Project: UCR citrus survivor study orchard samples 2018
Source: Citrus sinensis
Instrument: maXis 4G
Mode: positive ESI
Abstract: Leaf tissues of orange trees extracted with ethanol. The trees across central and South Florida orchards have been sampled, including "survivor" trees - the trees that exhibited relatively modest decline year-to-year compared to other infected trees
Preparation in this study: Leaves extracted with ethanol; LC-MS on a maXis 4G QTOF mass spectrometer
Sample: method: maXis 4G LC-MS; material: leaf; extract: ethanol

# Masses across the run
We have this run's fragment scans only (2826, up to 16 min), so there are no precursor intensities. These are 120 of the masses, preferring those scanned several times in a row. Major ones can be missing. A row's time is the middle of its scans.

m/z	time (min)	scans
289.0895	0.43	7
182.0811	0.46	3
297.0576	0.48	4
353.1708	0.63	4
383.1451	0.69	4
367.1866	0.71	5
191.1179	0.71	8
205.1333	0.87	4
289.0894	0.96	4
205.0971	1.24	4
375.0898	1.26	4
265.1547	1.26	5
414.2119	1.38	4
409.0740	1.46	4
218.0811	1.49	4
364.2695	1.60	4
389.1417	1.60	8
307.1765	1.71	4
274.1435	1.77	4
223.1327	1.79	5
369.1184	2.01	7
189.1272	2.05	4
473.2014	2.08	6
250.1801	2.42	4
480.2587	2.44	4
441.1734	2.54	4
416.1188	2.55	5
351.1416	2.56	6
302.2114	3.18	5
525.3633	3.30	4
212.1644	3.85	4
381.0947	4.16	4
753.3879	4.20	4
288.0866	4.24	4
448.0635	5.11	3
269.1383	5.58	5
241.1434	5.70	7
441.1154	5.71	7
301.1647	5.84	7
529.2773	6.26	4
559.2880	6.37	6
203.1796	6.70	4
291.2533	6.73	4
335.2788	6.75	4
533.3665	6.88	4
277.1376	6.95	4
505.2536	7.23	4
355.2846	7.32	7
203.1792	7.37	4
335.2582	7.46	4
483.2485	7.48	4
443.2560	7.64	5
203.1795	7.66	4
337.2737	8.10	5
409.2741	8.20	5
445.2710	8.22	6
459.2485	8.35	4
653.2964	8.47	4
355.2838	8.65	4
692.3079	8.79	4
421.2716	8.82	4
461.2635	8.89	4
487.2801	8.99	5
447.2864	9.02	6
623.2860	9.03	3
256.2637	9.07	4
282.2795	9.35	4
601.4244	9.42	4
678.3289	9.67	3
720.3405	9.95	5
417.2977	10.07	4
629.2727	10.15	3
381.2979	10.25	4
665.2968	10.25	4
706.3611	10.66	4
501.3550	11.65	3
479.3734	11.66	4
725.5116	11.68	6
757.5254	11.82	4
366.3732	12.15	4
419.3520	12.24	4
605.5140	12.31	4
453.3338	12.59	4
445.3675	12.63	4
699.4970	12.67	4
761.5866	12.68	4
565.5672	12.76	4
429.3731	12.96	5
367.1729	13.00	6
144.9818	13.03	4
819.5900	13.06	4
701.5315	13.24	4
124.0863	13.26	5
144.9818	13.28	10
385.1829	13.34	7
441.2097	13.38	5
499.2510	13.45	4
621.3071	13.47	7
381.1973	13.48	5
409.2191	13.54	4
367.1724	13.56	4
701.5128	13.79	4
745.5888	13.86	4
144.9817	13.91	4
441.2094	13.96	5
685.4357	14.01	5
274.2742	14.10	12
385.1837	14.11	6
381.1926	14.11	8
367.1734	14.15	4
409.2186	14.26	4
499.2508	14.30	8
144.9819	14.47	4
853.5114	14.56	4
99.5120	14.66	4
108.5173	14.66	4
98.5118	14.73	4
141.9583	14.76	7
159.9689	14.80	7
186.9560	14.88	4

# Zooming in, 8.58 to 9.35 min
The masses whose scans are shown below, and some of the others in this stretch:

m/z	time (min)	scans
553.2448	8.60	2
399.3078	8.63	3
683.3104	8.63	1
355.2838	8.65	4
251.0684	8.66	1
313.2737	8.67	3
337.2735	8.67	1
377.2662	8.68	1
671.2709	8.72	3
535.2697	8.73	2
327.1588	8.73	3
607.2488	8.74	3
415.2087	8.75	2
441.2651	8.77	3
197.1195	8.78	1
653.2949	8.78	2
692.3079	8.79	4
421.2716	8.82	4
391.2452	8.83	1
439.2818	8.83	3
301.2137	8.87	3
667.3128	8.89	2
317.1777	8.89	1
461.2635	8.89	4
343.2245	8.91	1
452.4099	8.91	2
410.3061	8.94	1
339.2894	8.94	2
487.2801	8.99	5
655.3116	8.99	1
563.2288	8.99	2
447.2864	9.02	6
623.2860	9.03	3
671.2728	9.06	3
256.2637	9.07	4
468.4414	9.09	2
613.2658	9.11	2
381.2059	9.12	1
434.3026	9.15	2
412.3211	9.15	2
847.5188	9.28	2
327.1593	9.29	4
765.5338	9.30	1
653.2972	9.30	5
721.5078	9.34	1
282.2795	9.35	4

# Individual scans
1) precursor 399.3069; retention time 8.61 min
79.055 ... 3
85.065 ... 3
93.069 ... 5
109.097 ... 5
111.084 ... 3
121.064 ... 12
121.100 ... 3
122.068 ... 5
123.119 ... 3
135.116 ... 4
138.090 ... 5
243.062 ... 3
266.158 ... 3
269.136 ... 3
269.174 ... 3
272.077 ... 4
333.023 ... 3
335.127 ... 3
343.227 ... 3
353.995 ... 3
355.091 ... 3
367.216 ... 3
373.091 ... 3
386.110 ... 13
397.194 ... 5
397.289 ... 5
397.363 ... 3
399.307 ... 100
Small ions: 135.116 C10H15+, 85.065 C5H9O+.

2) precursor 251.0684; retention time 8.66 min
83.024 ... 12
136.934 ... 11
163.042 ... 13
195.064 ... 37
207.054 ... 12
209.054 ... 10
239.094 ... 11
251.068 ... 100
Tentative composition C14H12NaO3+. This scan alone may not settle the call.

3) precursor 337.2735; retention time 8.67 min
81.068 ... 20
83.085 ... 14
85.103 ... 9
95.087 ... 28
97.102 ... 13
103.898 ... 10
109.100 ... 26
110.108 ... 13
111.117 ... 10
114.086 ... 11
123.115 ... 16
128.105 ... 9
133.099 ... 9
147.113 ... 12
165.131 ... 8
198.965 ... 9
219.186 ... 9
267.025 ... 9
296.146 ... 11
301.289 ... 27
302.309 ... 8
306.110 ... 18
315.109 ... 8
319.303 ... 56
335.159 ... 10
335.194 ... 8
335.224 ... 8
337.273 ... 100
The ion is C21H37O3+.

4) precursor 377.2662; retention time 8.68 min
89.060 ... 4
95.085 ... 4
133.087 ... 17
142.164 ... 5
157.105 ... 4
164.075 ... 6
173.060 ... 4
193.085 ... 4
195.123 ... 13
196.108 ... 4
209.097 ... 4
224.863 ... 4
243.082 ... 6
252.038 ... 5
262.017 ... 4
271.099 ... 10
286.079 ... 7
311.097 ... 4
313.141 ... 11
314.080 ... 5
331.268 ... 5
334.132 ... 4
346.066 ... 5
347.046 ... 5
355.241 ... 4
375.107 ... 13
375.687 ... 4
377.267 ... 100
Tentative composition C21H38NaO4+. This ion alone may not settle the call.

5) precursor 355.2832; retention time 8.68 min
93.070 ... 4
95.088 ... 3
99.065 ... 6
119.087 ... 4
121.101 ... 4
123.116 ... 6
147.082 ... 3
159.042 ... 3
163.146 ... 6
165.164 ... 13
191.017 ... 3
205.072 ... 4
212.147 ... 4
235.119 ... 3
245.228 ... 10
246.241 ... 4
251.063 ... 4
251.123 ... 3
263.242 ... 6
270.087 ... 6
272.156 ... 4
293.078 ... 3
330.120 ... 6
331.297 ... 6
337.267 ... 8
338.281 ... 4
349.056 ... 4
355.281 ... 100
Small ions: 121.101 C9H13+, 93.070 C7H9+.

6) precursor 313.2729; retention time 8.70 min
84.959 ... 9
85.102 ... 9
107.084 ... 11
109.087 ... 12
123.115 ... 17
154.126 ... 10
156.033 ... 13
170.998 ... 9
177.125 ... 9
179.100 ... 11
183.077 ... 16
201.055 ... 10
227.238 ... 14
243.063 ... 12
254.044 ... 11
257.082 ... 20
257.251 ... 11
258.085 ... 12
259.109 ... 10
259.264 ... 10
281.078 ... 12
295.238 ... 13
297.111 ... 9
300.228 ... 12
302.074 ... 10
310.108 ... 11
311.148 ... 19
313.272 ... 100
Tentative composition C19H37O3+. This scan alone may not settle the call.

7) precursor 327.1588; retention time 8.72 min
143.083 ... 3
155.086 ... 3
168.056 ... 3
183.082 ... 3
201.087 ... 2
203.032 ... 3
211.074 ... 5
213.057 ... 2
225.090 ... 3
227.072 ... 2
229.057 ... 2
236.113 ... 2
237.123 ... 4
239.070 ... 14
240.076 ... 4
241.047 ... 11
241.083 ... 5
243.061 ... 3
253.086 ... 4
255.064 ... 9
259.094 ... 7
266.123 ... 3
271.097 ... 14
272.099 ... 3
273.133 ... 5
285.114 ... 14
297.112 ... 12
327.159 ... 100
The ion is C20H23O4+. This scan alone may not settle the call.

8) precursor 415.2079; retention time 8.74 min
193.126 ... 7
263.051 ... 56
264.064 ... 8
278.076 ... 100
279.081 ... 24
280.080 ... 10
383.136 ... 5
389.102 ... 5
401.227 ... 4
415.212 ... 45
Tentative composition C22H32NaO6+. This scan alone may not settle the call.
Assigned peaks:
278.076 C12H15NaO6+•
415.212 C22H32NaO6+ precursor

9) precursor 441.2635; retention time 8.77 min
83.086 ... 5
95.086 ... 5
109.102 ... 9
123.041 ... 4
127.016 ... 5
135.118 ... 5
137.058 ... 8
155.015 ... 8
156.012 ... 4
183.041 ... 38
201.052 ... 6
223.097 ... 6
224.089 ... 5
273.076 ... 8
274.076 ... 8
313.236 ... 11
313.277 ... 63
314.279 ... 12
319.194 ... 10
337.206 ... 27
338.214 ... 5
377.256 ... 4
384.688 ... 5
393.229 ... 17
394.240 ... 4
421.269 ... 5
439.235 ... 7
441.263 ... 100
Small ions: 83.086 C6H11+.

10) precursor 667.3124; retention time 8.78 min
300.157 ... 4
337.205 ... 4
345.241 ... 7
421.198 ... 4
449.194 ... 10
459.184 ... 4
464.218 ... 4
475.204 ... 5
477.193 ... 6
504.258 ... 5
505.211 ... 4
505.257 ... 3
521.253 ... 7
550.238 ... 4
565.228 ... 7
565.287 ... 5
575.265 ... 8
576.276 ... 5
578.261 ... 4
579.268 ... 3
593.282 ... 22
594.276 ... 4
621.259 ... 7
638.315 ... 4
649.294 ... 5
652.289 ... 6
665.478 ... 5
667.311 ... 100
Tentative composition C38H43N4O7+. Likely class: Tetrapyrroles and derivatives.
Possible structures for C38H42N4O7 [M+H]+ (probability):
COC(=O)CCC1=C(C)c2cc3[nH]c(cc4nc(cc5[nH]c(cc1n2)c(C)c5CCC(=O)OC)C(CCC(=O)OC)=C4C)c(C)c3C(C)=O 0.10
C=Cc1c(C)c2cc3nc(c4c5nc(cc6[nH]c(cc1[nH]2)c(C)c6CC)C(C)=C5C(=O)OC4(O)C(=O)OCC)C(CCC(=O)OCC)C3C 0.04
COC(=O)CCC1=C(C)C2=NC1=CC1=NC(=Cc3[nH]c(c(=C(C)O)c3C)=CC3=NC(=C2)C(CCC(=O)OC)=C3C)C(C)=C1CCC(=O)OC 0.04
none of these 0.82
Assigned peaks:
300.157 C16H20N4O2+•
345.241 C20H31N3O2+•
421.198 C24H27N3O4+•
449.194 C25H27N3O5+•
464.218 C26H30N3O5+
475.204 C36H27O+
504.258 C25H36N4O7+•
505.211 C32H29N2O4+
575.265 C35H35N4O4+ (loss of C3H8O3)
621.259 C37H37N2O7+ (loss of CH6N2)
652.289 C37H40N4O7+•
667.311 C38H43N4O7+ precursor

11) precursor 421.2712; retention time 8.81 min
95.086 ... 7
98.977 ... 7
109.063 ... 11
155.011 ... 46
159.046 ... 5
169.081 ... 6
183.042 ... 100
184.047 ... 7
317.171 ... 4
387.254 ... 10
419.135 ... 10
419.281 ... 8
Tentative composition C21H42O6P+. This scan alone may not settle the call.
Possible structures for C21H41O6P [M+H]+ (probability):
CCCCCCCCCCCCCCCC(=O)OC=CCOP(=O)(O)OCC 0.15
CCCCCCCC=CCCCCCCCCC1OCC(COP(=O)(O)O)O1 0.09
CPA(18:0/0:0), CCCCCCCCCCCCCCCCCC(=O)OCC1COP(=O)(O)O1 0.08
CCCCCCCCC=CCCCCCCCC1OCC(COP(=O)(O)O)O1 0.05
none of these 0.63
Assigned peaks:
95.086 C7H11+
155.011 C3H8O5P+
183.042 C5H12O5P+

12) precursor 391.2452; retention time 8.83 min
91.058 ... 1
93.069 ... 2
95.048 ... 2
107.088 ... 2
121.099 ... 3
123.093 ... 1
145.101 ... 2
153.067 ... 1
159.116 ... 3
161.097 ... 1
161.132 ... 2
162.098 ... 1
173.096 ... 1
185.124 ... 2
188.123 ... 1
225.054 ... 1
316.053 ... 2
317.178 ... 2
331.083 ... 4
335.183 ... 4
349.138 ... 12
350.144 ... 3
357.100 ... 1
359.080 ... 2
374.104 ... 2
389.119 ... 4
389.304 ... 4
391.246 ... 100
Tentative composition C21H36NaO5+.

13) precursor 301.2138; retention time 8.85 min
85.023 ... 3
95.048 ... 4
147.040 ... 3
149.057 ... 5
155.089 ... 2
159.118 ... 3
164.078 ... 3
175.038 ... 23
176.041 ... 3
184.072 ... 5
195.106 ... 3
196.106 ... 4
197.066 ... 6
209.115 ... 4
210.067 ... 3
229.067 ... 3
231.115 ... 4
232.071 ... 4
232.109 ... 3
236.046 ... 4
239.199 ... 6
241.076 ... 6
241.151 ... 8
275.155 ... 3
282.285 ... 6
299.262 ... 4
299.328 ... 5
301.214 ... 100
The ion is C18H30NaO2+. This ion alone may not settle the call.

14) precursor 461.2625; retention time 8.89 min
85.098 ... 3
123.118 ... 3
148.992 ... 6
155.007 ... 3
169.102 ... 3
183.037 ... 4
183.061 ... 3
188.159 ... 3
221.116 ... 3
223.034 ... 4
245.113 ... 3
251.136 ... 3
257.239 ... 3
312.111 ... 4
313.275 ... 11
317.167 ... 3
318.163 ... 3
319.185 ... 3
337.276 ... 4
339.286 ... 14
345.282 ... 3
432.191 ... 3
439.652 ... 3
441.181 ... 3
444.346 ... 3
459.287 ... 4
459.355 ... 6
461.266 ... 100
Tentative composition C21H43NaO7P+. This scan alone may not settle the call.

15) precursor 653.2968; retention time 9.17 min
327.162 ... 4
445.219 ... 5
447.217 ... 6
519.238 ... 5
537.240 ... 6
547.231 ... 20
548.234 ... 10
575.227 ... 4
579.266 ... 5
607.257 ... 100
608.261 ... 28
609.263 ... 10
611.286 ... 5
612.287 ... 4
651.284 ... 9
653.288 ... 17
Likely formula C37H40N4O7 ([M+H]+, ion C37H41N4O7+).

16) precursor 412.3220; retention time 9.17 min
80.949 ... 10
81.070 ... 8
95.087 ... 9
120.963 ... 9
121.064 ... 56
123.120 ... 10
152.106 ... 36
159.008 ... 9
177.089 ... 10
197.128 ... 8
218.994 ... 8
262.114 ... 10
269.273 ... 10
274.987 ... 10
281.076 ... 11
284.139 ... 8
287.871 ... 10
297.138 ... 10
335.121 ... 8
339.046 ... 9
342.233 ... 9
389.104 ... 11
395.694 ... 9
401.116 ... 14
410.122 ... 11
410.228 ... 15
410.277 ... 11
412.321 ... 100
The ion is C27H42NO2+. This scan alone may not settle the call.

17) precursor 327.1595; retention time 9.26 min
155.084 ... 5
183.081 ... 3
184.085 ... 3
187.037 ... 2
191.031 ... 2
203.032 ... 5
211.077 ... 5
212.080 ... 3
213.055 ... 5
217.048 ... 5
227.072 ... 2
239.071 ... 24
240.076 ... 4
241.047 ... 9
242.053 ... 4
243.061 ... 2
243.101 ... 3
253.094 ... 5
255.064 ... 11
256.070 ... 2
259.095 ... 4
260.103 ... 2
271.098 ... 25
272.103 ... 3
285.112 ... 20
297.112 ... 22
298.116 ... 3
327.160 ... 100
The ion is C20H23O4+. This scan alone may not settle the call.

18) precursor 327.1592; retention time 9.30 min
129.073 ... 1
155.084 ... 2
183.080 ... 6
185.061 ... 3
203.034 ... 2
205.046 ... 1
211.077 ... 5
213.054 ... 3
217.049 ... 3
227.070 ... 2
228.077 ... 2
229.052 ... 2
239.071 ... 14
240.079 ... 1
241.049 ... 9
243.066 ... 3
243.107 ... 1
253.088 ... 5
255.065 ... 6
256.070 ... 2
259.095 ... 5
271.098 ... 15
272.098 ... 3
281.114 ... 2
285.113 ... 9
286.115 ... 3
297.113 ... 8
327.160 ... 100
Likely formula C20H22O4 ([M+H]+, ion C20H23O4+).
Possible structures for C20H22O4 [M+H]+ (probability):
Dentatin, C=CC(C)(C)c1c2c(c(OC)c3ccc(=O)oc13)C=CC(C)(C)O2 0.29
C=CC(C)(C)c1c(OC)c2c(c3ccc(=O)oc13)OC(C)(C)C=C2 0.17
none of these 0.54
Assigned peaks:
183.080 C13H11O+
203.034 C11H7O4+
213.054 C13H9O3+
217.049 C12H9O4+
227.070 C14H11O3+
228.077 C14H12O3+•
239.071 C15H11O3+ (loss of C5H12O)
241.049 C14H9O4+ (loss of C6H14)
243.066 C14H11O4+ (loss of C6H12)
255.065 C15H11O4+ (loss of C5H12)
259.095 C15H15O4+ (loss of C5H8)
285.113 C17H17O4+ (loss of C3H6)
327.160 C20H23O4+ precursor

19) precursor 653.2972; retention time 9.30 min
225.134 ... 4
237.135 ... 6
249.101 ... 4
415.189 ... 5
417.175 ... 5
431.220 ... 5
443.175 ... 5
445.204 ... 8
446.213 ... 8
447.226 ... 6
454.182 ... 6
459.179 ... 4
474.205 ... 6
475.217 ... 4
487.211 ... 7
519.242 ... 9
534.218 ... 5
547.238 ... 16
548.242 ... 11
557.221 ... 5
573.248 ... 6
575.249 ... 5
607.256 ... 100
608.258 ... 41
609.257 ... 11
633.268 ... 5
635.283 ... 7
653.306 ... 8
Likely formula C37H40N4O7 ([M+H]+, ion C37H41N4O7+).

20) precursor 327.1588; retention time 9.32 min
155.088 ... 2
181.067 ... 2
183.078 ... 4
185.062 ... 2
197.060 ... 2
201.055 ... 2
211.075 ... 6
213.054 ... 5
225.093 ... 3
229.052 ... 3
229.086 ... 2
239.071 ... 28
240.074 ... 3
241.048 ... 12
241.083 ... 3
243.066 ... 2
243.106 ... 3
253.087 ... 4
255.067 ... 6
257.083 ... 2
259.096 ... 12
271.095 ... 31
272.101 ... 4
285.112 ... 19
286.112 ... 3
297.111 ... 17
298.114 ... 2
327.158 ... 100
Likely formula C20H22O4 ([M+H]+, ion C20H23O4+). This scan alone may not settle the call.
Possible structures for C20H22O4 [M+H]+ (probability):
Dentatin, C=CC(C)(C)c1c2c(c(OC)c3ccc(=O)oc13)C=CC(C)(C)O2 0.30
Dehydrodieugenol, C=CCc1cc(OC)c(O)c(-c2cc(CC=C)cc(OC)c2O)c1 0.10
CC=CCc1c(C=Cc2ccc(O)c(OC)c2)cc(O)cc1OC 0.05
C=CCc1cc(O)c(-c2cc(OC)c(CC=C)cc2O)cc1OC 0.05
C=CCc1cc(O)c(-c2c(O)cc(CC=C)cc2OC)c(OC)c1 0.03
none of these 0.47
Assigned peaks:
211.075 C14H11O2+
213.054 C13H9O3+
229.086 C14H13O3+ (loss of C6H10O)
259.096 C15H15O4+ (loss of C5H8)
271.095 C16H15O4+ (loss of C4H8)
285.112 C17H17O4+ (loss of C3H6)
297.111 C18H17O4+ (loss of C2H6)
327.158 C20H23O4+ precursor

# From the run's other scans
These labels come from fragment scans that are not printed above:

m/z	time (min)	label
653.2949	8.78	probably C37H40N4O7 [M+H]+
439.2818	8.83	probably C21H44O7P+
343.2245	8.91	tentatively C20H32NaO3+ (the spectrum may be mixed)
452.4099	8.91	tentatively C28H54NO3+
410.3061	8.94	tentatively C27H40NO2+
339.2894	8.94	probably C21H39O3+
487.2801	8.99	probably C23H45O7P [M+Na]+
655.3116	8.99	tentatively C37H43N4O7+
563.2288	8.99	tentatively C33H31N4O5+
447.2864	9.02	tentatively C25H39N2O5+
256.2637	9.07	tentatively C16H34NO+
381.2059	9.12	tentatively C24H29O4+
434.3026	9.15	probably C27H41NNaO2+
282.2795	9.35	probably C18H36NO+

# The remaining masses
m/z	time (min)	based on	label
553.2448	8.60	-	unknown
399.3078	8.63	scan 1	unknown
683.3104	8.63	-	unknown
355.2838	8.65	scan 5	unknown
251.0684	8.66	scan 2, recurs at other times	tentatively C14H12NaO3+ (perhaps background, or a peak's tail)
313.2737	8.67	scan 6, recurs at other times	tentatively C19H37O3+ (perhaps background, or a peak's tail)
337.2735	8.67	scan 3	probably C21H37O3+
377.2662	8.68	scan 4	tentatively C21H38NaO4+
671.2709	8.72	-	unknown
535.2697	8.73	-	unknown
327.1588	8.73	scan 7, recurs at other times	probably C20H23O4+ (perhaps background, or a peak's tail)
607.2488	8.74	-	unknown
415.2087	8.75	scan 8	tentatively C22H32NaO6+
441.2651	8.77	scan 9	unknown
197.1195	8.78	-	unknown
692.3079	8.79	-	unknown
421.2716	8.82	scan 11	tentatively C21H42O6P+
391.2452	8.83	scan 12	tentatively C21H36NaO5+
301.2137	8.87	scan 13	probably C18H30NaO2+
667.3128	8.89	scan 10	tentatively C38H43N4O7+
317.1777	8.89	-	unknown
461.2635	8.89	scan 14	tentatively C21H43NaO7P+
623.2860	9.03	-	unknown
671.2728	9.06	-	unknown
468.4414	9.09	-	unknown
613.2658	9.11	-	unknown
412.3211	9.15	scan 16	probably C27H42NO2+
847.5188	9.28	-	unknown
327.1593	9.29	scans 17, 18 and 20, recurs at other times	probably C20H22O4 [M+H]+ (perhaps background, or a peak's tail)
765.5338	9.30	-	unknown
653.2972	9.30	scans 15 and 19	probably C37H40N4O7 [M+H]+
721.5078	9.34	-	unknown